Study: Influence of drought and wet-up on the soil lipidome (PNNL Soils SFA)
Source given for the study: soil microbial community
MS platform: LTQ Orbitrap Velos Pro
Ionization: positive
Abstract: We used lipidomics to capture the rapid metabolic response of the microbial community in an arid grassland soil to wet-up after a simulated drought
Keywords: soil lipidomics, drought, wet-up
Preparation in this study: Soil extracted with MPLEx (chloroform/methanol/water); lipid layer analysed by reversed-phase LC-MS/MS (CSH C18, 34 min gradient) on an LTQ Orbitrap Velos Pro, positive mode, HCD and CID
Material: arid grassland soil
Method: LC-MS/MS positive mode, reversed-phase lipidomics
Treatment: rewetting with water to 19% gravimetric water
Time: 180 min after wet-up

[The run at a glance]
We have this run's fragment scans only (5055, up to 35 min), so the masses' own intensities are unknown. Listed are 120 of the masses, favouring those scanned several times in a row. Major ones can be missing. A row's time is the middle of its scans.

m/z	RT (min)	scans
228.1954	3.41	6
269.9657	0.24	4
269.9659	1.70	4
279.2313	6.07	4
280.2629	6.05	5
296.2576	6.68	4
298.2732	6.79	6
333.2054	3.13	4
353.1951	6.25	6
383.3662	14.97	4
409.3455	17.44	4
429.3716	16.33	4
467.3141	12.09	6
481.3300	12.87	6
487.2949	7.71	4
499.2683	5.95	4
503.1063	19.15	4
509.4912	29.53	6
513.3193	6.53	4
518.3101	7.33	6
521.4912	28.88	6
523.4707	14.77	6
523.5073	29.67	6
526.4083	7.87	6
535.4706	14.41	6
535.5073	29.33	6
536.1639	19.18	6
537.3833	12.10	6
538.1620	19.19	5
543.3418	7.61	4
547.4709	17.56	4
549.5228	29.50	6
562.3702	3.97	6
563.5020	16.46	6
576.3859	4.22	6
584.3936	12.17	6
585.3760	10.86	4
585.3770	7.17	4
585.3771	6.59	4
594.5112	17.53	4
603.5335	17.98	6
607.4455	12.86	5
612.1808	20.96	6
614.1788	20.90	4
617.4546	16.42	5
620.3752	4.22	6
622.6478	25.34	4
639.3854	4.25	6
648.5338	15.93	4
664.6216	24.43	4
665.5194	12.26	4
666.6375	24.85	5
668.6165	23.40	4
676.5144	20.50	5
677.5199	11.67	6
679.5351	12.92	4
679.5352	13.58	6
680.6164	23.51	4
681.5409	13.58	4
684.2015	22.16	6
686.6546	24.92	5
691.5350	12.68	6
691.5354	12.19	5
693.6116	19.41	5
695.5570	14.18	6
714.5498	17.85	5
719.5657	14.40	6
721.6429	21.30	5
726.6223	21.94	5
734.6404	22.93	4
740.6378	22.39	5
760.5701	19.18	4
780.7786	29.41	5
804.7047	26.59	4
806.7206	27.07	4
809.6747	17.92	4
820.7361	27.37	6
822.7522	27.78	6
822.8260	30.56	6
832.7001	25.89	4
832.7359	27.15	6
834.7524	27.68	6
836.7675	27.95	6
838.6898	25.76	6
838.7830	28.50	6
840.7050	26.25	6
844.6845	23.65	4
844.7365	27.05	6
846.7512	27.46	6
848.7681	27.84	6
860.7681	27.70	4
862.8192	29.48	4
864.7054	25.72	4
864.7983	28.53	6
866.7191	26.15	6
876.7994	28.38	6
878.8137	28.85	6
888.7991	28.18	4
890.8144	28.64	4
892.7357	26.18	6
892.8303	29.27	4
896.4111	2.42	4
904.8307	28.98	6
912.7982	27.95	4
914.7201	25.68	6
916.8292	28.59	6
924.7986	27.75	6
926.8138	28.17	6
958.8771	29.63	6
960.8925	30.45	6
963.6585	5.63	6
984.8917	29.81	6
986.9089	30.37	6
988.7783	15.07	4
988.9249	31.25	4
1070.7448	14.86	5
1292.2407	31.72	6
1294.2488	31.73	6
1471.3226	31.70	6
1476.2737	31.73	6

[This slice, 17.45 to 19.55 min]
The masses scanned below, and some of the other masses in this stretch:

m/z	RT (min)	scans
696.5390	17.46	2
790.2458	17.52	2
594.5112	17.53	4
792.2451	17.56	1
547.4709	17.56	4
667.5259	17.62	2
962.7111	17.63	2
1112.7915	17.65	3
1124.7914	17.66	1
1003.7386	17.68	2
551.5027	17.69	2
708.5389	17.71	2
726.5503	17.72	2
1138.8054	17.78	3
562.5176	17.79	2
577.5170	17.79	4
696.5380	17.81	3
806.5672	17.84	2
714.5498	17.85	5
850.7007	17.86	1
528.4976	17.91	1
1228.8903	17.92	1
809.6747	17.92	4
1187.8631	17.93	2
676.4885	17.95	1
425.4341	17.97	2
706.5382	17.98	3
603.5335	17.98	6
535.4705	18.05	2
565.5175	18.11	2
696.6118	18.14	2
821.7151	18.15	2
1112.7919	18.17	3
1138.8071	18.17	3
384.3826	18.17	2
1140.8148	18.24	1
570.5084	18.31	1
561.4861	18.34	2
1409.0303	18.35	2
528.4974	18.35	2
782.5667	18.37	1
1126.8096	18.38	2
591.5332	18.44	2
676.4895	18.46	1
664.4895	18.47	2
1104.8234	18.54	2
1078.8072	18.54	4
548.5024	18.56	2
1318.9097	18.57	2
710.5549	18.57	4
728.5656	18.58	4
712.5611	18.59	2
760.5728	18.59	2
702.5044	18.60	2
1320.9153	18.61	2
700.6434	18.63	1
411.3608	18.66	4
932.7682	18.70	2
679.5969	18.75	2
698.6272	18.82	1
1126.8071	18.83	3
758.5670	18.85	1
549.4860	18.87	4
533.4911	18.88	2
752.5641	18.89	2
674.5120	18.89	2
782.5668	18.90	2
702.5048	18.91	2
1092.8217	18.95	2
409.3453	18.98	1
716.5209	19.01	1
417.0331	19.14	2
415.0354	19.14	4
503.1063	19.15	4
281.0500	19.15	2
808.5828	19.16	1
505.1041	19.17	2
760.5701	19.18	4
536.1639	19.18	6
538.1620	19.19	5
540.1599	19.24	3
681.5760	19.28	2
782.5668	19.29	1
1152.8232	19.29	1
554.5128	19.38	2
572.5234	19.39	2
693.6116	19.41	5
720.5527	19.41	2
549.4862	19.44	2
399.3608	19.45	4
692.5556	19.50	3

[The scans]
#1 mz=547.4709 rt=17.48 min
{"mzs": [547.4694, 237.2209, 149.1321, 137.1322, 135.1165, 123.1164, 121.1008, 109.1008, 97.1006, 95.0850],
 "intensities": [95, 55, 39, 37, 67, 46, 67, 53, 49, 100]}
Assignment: Composition C35H63O4+; not identified further. Class: Glycerolipids.
Peak assignments: 547.4694 C35H63O4+ precursor | 237.2209 C16H29O+ | 149.1321 C11H17+ | 137.1322 C10H17+ | 135.1165 C10H15+ | 123.1164 C9H15+ | 121.1008 C9H13+ | 109.1008 C8H13+ | 97.1006 C7H13+ | 95.0850 C7H11+

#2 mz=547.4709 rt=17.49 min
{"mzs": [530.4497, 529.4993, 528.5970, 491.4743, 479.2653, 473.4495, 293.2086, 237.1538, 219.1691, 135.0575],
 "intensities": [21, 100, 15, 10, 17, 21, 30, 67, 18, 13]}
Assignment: Ion formula probably C35H63O4+. This scan alone may not settle the call. Some main peaks are unassigned, so the spectrum may be mixed.

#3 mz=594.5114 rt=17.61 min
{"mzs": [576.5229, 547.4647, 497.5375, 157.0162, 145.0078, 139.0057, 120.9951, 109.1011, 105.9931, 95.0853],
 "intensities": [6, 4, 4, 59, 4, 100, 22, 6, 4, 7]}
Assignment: Likely inorganic or metal-containing ion. This scan alone may not settle the call.

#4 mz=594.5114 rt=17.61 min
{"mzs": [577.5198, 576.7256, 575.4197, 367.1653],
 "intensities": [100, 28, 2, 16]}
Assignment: Likely inorganic or metal-containing ion.

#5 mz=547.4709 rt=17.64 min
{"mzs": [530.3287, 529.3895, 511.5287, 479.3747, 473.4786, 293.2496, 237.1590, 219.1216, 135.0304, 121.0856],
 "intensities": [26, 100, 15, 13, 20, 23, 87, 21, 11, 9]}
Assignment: Composition C35H63O4+; not identified further. This scan alone may not settle the call. Some main peaks are unassigned, so the spectrum may be mixed.

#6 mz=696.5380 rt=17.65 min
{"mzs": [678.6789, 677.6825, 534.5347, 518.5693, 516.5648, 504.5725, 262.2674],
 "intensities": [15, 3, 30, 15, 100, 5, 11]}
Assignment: Likely inorganic or metal-containing ion.

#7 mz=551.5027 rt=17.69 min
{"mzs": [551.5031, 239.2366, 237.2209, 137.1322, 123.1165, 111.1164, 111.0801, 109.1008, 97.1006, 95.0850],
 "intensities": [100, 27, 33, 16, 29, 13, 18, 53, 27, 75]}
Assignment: Ion formula probably C35H67O4+. This scan alone may not settle the call.
Peak assignments: 551.5031 C35H67O4+ precursor | 239.2366 C16H31O+ | 237.2209 C16H29O+ | 137.1322 C10H17+ | 123.1165 C9H15+ | 111.1164 C8H15+ | 111.0801 C7H11O+ | 109.1008 C8H13+ | 97.1006 C7H13+ | 95.0850 C7H11+

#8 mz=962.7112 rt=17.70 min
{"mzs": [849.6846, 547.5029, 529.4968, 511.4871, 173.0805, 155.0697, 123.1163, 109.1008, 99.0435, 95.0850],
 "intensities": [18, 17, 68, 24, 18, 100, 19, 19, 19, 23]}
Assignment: By mass alone: 173.0805 C8H13O4+, 155.0697 C8H11O3+, 123.1163 C9H15+, 109.1008 C8H13+, 99.0435 C5H7O2+, 95.0850 C7H11+.

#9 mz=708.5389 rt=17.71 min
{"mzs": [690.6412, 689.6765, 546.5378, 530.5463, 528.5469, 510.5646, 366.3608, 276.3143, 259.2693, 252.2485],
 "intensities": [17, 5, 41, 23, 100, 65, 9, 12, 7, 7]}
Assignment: Composition C41H74NO8+; not identified further. This scan alone may not settle the call.

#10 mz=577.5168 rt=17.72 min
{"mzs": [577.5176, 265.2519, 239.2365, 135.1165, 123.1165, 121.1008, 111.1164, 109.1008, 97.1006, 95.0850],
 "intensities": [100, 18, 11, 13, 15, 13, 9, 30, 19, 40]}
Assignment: Composition C37H69O4+; not identified further. Class: Glycerolipids.
Peak assignments: 577.5176 C37H69O4+ precursor | 265.2519 C18H33O+ | 239.2365 C16H31O+ | 135.1165 C10H15+ | 123.1165 C9H15+ | 121.1008 C9H13+ | 111.1164 C8H15+ | 109.1008 C8H13+ | 97.1006 C7H13+ | 95.0850 C7H11+

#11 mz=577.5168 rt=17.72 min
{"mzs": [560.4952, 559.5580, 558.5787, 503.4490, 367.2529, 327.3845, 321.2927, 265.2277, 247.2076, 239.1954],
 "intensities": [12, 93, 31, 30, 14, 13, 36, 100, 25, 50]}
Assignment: Composition C37H69O4+; not identified further. This scan alone may not settle the call.

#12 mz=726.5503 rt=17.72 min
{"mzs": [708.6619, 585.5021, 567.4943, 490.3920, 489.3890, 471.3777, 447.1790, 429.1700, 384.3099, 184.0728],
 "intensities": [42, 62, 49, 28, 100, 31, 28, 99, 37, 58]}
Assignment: No annotation.

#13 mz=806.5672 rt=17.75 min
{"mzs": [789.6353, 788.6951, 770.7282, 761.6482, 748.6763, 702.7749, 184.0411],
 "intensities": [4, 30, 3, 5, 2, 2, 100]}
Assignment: Ion formula probably C46H81NO8P+.

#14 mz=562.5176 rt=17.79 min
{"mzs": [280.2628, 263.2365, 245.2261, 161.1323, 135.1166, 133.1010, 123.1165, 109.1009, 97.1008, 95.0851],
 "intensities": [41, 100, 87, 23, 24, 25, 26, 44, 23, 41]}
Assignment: Precursor ion composition C36H68NO3+; no structure assigned.
Peak assignments: 280.2628 C18H34NO+ | 263.2365 C18H31O+ | 245.2261 C18H29+ | 161.1323 C12H17+ | 135.1166 C10H15+ | 133.1010 C10H13+ | 123.1165 C9H15+ | 109.1009 C8H13+ | 97.1008 C7H13+ | 95.0851 C7H11+

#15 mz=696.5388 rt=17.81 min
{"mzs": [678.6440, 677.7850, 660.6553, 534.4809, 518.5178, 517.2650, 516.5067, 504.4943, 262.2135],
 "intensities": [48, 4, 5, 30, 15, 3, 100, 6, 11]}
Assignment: Likely inorganic or metal-containing ion.

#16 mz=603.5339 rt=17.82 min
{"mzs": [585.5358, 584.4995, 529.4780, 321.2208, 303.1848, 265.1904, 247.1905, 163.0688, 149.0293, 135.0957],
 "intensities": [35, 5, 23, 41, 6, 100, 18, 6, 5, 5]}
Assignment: Composition C39H71O4+; not identified further. This scan alone may not settle the call.

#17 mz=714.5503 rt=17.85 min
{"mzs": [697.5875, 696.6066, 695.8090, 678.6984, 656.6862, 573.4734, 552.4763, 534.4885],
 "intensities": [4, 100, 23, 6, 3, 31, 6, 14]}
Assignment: Ion formula probably C40H76NO9+. Some main peaks are unassigned, so the spectrum may be mixed.

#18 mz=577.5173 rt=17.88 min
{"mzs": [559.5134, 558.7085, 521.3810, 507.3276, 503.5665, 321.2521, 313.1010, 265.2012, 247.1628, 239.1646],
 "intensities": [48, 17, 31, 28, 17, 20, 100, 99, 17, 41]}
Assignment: Ion formula probably C37H69O4+.

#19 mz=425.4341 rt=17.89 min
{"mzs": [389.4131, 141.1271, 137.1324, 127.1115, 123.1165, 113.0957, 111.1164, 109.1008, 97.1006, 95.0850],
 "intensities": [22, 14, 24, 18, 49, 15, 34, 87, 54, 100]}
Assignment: C28H57O2+; most likely C28H56O2 as [M+H]+. No structure assigned. Class: Fatty Acyls.
Peak assignments: 389.4131 C28H53+ (loss of 2 H2O) | 141.1271 C9H17O+ | 137.1324 C10H17+ | 127.1115 C8H15O+ | 123.1165 C9H15+ | 113.0957 C7H13O+ | 111.1164 C8H15+ | 109.1008 C8H13+ | 97.1006 C7H13+ | 95.0850 C7H11+

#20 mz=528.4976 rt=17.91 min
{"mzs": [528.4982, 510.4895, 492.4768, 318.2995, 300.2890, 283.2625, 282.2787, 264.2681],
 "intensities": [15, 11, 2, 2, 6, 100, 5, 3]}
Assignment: Composition C32H66NO4+; not identified further. Class: Sphingolipids.
Peak assignments: 528.4982 C32H66NO4+ precursor | 300.2890 C18H38NO2+ | 283.2625 C18H35O2+ | 282.2787 C18H36NO+

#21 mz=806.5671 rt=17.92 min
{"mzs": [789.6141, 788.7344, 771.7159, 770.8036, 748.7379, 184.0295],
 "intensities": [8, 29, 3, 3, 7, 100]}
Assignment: Ion formula probably C46H81NO8P+.

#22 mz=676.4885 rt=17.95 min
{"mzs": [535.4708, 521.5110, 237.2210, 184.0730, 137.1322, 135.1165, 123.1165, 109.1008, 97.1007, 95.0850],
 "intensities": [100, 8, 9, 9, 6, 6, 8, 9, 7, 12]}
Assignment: Composition C36H71NO8P+; not identified further. Class: Glycerophospholipids.
Peak assignments: 535.4708 C34H63O4+ | 237.2210 C16H29O+ | 184.0730 C5H15NO4P+ | 137.1322 C10H17+ | 135.1165 C10H15+ | 123.1165 C9H15+ | 109.1008 C8H13+ | 97.1007 C7H13+ | 95.0850 C7H11+

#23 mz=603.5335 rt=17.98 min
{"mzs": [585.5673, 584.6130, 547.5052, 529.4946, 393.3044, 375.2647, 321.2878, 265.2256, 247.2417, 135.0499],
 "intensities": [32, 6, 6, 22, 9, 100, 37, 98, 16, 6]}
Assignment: Ion formula probably C39H71O4+. Some main peaks are unassigned, so the spectrum may be mixed.

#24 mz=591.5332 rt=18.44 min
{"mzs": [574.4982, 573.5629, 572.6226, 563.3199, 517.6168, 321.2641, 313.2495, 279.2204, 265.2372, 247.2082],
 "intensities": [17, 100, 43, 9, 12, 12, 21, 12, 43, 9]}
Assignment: Composition C38H71O4+; not identified further. This scan alone may not settle the call.

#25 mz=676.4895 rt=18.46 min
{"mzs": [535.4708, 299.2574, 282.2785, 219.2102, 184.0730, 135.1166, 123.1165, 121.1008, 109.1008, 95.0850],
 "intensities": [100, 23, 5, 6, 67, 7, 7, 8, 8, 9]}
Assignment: Composition C36H71NO8P+; not identified further.
Peak assignments: 535.4708 C34H63O4+ | 299.2574 C18H35O3+ | 282.2785 C18H36NO+ | 219.2102 C16H27+ | 184.0730 C5H15NO4P+ | 135.1166 C10H15+ | 123.1165 C9H15+ | 121.1008 C9H13+ | 109.1008 C8H13+ | 95.0850 C7H11+

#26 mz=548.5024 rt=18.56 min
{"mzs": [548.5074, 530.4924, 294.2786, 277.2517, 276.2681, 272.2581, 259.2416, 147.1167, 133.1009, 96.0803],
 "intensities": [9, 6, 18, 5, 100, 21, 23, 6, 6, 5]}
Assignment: Composition C35H66NO3+; not identified further.
Peak assignments: 548.5074 C35H66NO3+ precursor | 530.4924 C35H64NO2+ (loss of H2O) | 294.2786 C19H36NO+ | 277.2517 C19H33O+ | 276.2681 C19H34N+ | 272.2581 C16H34NO2+ | 259.2416 C19H31+ | 147.1167 C11H15+ | 133.1009 C10H13+ | 96.0803 C6H10N+

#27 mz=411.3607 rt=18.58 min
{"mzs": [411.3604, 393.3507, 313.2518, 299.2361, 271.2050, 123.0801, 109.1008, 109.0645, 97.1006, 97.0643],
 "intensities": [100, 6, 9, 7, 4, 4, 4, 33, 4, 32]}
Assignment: C29H47O+; most likely C29H46O as [M+H]+. No structure assigned. Class: Steroids and steroid derivatives.
Ranked candidates for C29H46O [M+H]+: Stigmasta-4,22-dien-3-one, CCC(C=CC(C)C1CCC2C3CCC4=CC(=O)CCC4(C)C3CCC12C)C(C)C: 21% | C=C(CCC(C)C1CCC2C3CCC4=CC(=O)CCC4(C)C3CCC12C)C(C)CC: 3% | not listed: 76%
Peak assignments: 411.3604 C29H47O+ precursor | 393.3507 C29H45+ (loss of H2O) | 313.2518 C22H33O+ (loss of C7H14) | 299.2361 C21H31O+ | 271.2050 C19H27O+ | 123.0801 C8H11O+ | 109.1008 C8H13+ | 109.0645 C7H9O+ | 97.1006 C7H13+ | 97.0643 C6H9O+

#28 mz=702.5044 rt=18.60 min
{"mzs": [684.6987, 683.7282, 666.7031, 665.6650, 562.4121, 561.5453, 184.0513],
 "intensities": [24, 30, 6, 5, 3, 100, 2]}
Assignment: Tentatively the lipid PC 30:2 (C38H72NO8P, [M+H]+).

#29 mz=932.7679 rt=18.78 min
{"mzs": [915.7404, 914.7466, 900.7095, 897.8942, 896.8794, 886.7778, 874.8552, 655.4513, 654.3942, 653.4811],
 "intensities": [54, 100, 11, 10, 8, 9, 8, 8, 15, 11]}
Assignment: Ion formula probably C60H102NO6+.

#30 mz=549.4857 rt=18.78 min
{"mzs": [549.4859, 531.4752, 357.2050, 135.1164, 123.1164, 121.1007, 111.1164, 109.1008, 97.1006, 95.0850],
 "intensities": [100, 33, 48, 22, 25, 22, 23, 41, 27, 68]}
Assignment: Composition C35H65O4+; not identified further.
Peak assignments: 549.4859 C35H65O4+ precursor | 531.4752 C35H63O3+ (loss of H2O) | 135.1164 C10H15+ | 123.1164 C9H15+ | 121.1007 C9H13+ | 111.1164 C8H15+ | 109.1008 C8H13+ | 97.1006 C7H13+ | 95.0850 C7H11+

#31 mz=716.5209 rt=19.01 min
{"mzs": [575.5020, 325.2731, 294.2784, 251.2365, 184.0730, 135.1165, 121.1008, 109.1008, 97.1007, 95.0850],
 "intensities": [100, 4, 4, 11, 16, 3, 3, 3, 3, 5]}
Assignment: Composition C39H75NO8P+; not identified further.
Peak assignments: 575.5020 C37H67O4+ | 325.2731 C20H37O3+ | 294.2784 C19H36NO+ | 251.2365 C17H31O+ | 184.0730 C5H15NO4P+ | 95.0850 C7H11+

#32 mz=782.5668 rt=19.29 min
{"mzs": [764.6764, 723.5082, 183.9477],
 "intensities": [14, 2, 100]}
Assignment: Ion formula probably C44H81NO8P+. Some main peaks are unassigned, so the spectrum may be mixed.

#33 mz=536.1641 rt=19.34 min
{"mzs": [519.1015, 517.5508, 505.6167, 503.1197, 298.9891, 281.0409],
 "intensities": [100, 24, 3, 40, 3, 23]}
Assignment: Likely siloxane background ion. This scan alone may not settle the call.

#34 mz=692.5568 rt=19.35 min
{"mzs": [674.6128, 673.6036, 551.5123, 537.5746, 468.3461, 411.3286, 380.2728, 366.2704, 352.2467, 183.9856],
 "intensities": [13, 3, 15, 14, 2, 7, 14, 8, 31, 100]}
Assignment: Ion formula probably C38H79NO7P+. Some main peaks are unassigned, so the spectrum may be mixed.

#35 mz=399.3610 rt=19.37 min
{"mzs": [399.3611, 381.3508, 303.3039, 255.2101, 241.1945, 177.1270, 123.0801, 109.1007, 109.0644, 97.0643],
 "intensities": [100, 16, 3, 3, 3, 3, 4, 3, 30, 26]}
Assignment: Tentatively campest-4-en-3-one, CC(C)C(C)CCC(C)C1CCC2C3CCC4=CC(=O)CCC4(C)C3CCC12C (C28H46O, [M+H]+). Class: Steroids and steroid derivatives.
Ranked candidates for C28H46O [M+H]+: campest-4-en-3-one, CC(C)C(C)CCC(C)C1CCC2C3CCC4=CC(=O)CCC4(C)C3CCC12C: 67% | CCC(C)CCCC(C)C1CCC2C3CCC4=CC(=O)CCC4(C)C3CCC12C: 3% | not listed: 30%
Peak assignments: 399.3611 C28H47O+ precursor | 381.3508 C28H45+ (loss of H2O) | 303.3039 C22H39+ (loss of C6H8O) | 255.2101 C19H27+ | 241.1945 C18H25+ | 177.1270 C12H17O+ | 123.0801 C8H11O+ | 109.1007 C8H13+ | 109.0644 C7H9O+ | 97.0643 C6H9O+

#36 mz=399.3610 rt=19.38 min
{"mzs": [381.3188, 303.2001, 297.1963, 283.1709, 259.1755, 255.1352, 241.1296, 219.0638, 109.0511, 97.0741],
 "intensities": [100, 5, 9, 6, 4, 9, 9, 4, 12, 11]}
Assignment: Composition C28H47O+; not identified further. This scan alone may not settle the call. Some main peaks are unassigned, so the spectrum may be mixed.

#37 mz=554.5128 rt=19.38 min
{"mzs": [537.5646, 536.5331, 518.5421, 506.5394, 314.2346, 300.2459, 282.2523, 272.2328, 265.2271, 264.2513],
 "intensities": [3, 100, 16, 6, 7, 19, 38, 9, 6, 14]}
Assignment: Composition C34H68NO4+; not identified further. This scan alone may not settle the call. Some main peaks are unassigned, so the spectrum may be mixed.

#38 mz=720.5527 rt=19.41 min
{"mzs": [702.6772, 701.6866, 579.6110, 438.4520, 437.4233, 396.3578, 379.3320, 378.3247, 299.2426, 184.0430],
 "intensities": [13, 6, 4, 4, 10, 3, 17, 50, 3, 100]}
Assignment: Composition C39H79NO8P+; not identified further. Class: Glycerophospholipids. This scan alone may not settle the call.
Peak assignments: 379.3320 C21H48O3P+

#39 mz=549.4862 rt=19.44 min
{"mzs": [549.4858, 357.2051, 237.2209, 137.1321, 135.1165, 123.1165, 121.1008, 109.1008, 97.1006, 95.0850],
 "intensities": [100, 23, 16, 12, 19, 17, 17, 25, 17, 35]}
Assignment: By mass alone: 137.1321 C10H17+, 135.1165 C10H15+, 123.1165 C9H15+, 121.1008 C9H13+, 109.1008 C8H13+, 97.1006 C7H13+, 95.0850 C7H11+.

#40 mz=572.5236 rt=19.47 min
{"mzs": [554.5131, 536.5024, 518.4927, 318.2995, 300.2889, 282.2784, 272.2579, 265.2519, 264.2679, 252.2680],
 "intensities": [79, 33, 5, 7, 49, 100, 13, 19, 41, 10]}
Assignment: Tentatively the lipid Cer 34:0;O4 (C34H69NO5, [M+H]+).
Peak assignments: 554.5131 C34H68NO4+ (loss of H2O) | 536.5024 C34H66NO3+ (loss of 2 H2O) | 518.4927 C34H64NO2+ (loss of 3 H2O) | 318.2995 C18H40NO3+ | 300.2889 C18H38NO2+ | 282.2784 C18H36NO+ | 272.2579 C16H34NO2+ | 265.2519 C18H33O+ | 264.2679 C18H34N+ | 252.2680 C17H34N+

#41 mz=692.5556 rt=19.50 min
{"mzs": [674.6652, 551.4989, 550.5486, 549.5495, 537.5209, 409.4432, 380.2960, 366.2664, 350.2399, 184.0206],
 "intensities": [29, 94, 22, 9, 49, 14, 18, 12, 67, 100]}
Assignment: Composition C38H79NO7P+; not identified further. This scan alone may not settle the call.

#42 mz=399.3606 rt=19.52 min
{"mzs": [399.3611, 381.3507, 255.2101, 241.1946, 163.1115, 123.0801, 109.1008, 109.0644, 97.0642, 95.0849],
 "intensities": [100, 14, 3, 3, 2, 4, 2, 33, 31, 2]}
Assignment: Tentatively campest-4-en-3-one, CC(C)C(C)CCC(C)C1CCC2C3CCC4=CC(=O)CCC4(C)C3CCC12C (C28H46O, [M+H]+). Class: Steroids and steroid derivatives.
Ranked candidates for C28H46O [M+H]+: campest-4-en-3-one, CC(C)C(C)CCC(C)C1CCC2C3CCC4=CC(=O)CCC4(C)C3CCC12C: 68% | CCC(C)CCCC(C)C1CCC2C3CCC4=CC(=O)CCC4(C)C3CCC12C: 3% | not listed: 29%
Peak assignments: 399.3611 C28H47O+ precursor | 381.3507 C28H45+ (loss of H2O) | 255.2101 C19H27+ | 241.1946 C18H25+ | 163.1115 C11H15O+ | 123.0801 C8H11O+ | 109.1008 C8H13+ | 109.0644 C7H9O+ | 97.0642 C6H9O+ | 95.0849 C7H11+

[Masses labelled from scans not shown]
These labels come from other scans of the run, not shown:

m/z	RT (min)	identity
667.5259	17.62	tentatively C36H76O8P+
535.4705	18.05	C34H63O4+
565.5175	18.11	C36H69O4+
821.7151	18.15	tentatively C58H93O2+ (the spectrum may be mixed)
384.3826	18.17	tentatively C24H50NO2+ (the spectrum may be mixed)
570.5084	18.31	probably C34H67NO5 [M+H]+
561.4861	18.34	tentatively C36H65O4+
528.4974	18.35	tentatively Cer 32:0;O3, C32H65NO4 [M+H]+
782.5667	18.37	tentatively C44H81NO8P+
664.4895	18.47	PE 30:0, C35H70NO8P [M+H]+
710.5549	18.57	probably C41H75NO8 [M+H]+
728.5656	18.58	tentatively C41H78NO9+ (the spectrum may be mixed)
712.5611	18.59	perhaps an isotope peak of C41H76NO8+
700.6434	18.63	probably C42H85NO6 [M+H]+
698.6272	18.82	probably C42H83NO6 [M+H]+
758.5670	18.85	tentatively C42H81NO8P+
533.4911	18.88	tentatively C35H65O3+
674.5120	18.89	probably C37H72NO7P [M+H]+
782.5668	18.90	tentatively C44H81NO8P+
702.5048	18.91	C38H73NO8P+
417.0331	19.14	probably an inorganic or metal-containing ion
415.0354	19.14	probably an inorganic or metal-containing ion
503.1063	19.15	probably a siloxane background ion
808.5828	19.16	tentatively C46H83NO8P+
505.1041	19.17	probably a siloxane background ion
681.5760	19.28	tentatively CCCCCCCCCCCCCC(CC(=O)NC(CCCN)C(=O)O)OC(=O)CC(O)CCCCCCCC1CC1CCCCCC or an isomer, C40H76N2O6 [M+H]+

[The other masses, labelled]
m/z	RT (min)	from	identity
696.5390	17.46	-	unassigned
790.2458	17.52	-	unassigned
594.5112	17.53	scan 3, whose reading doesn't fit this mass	unassigned
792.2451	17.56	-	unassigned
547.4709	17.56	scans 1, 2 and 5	C35H63O4+
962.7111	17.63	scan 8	unassigned
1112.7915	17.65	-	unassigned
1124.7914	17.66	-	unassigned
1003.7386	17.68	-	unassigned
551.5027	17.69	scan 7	tentatively C35H67O4+
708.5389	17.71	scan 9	probably C41H74NO8+
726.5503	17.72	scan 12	unassigned
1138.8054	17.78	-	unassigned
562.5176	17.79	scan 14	C36H68NO3+
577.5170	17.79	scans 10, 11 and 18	C37H69O4+
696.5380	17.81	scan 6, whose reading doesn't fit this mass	unassigned
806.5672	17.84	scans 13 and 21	tentatively C46H81NO8P+
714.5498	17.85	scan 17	tentatively C40H76NO9+ (the spectrum may be mixed)
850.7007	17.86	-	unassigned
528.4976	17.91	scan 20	C32H66NO4+
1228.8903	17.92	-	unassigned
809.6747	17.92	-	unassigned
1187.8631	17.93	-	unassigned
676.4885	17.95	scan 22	C36H71NO8P+
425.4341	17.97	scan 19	probably C28H56O2 [M+H]+
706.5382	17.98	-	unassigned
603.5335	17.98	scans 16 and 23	probably C39H71O4+
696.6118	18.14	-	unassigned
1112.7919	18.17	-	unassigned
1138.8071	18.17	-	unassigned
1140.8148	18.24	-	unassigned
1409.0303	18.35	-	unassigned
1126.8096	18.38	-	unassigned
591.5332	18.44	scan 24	probably C38H71O4+
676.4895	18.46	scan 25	C36H71NO8P+
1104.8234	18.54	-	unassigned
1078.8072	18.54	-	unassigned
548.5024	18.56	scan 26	C35H66NO3+
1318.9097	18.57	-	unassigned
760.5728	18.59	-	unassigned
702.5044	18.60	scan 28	tentatively PC 30:2, C38H72NO8P [M+H]+
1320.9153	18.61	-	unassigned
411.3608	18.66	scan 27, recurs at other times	probably C29H46O [M+H]+ (perhaps background, or a peak's tail)
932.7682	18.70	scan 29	tentatively C60H102NO6+
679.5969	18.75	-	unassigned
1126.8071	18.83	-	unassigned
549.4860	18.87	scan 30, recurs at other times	C35H65O4+ (perhaps background, or a peak's tail)
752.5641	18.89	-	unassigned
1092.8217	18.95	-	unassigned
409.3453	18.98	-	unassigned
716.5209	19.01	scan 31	C39H75NO8P+
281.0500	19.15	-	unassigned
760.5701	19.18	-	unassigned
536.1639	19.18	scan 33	probably a siloxane background ion
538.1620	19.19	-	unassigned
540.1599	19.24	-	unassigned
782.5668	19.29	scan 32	tentatively C44H81NO8P+ (the spectrum may be mixed)
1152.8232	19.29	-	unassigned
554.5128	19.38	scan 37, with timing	probably [M+H-H2O]+ of the molecule that gives 572.5234 (tentatively Cer 34:0;O4)
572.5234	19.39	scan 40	tentatively Cer 34:0;O4, C34H69NO5 [M+H]+
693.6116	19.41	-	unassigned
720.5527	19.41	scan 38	probably C39H79NO8P+
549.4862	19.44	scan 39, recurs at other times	unassigned (perhaps background, or a peak's tail)
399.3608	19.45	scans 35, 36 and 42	tentatively campest-4-en-3-one, C28H46O [M+H]+
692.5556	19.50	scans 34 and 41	tentatively C38H79NO7P+ (the spectrum may be mixed)

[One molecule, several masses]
- At 19.39 min, 2 masses probably come from one molecule, tentatively Cer 34:0;O4 (C34H69NO5): 572.5234 [M+H]+ and 554.5128 [M+H-H2O]+.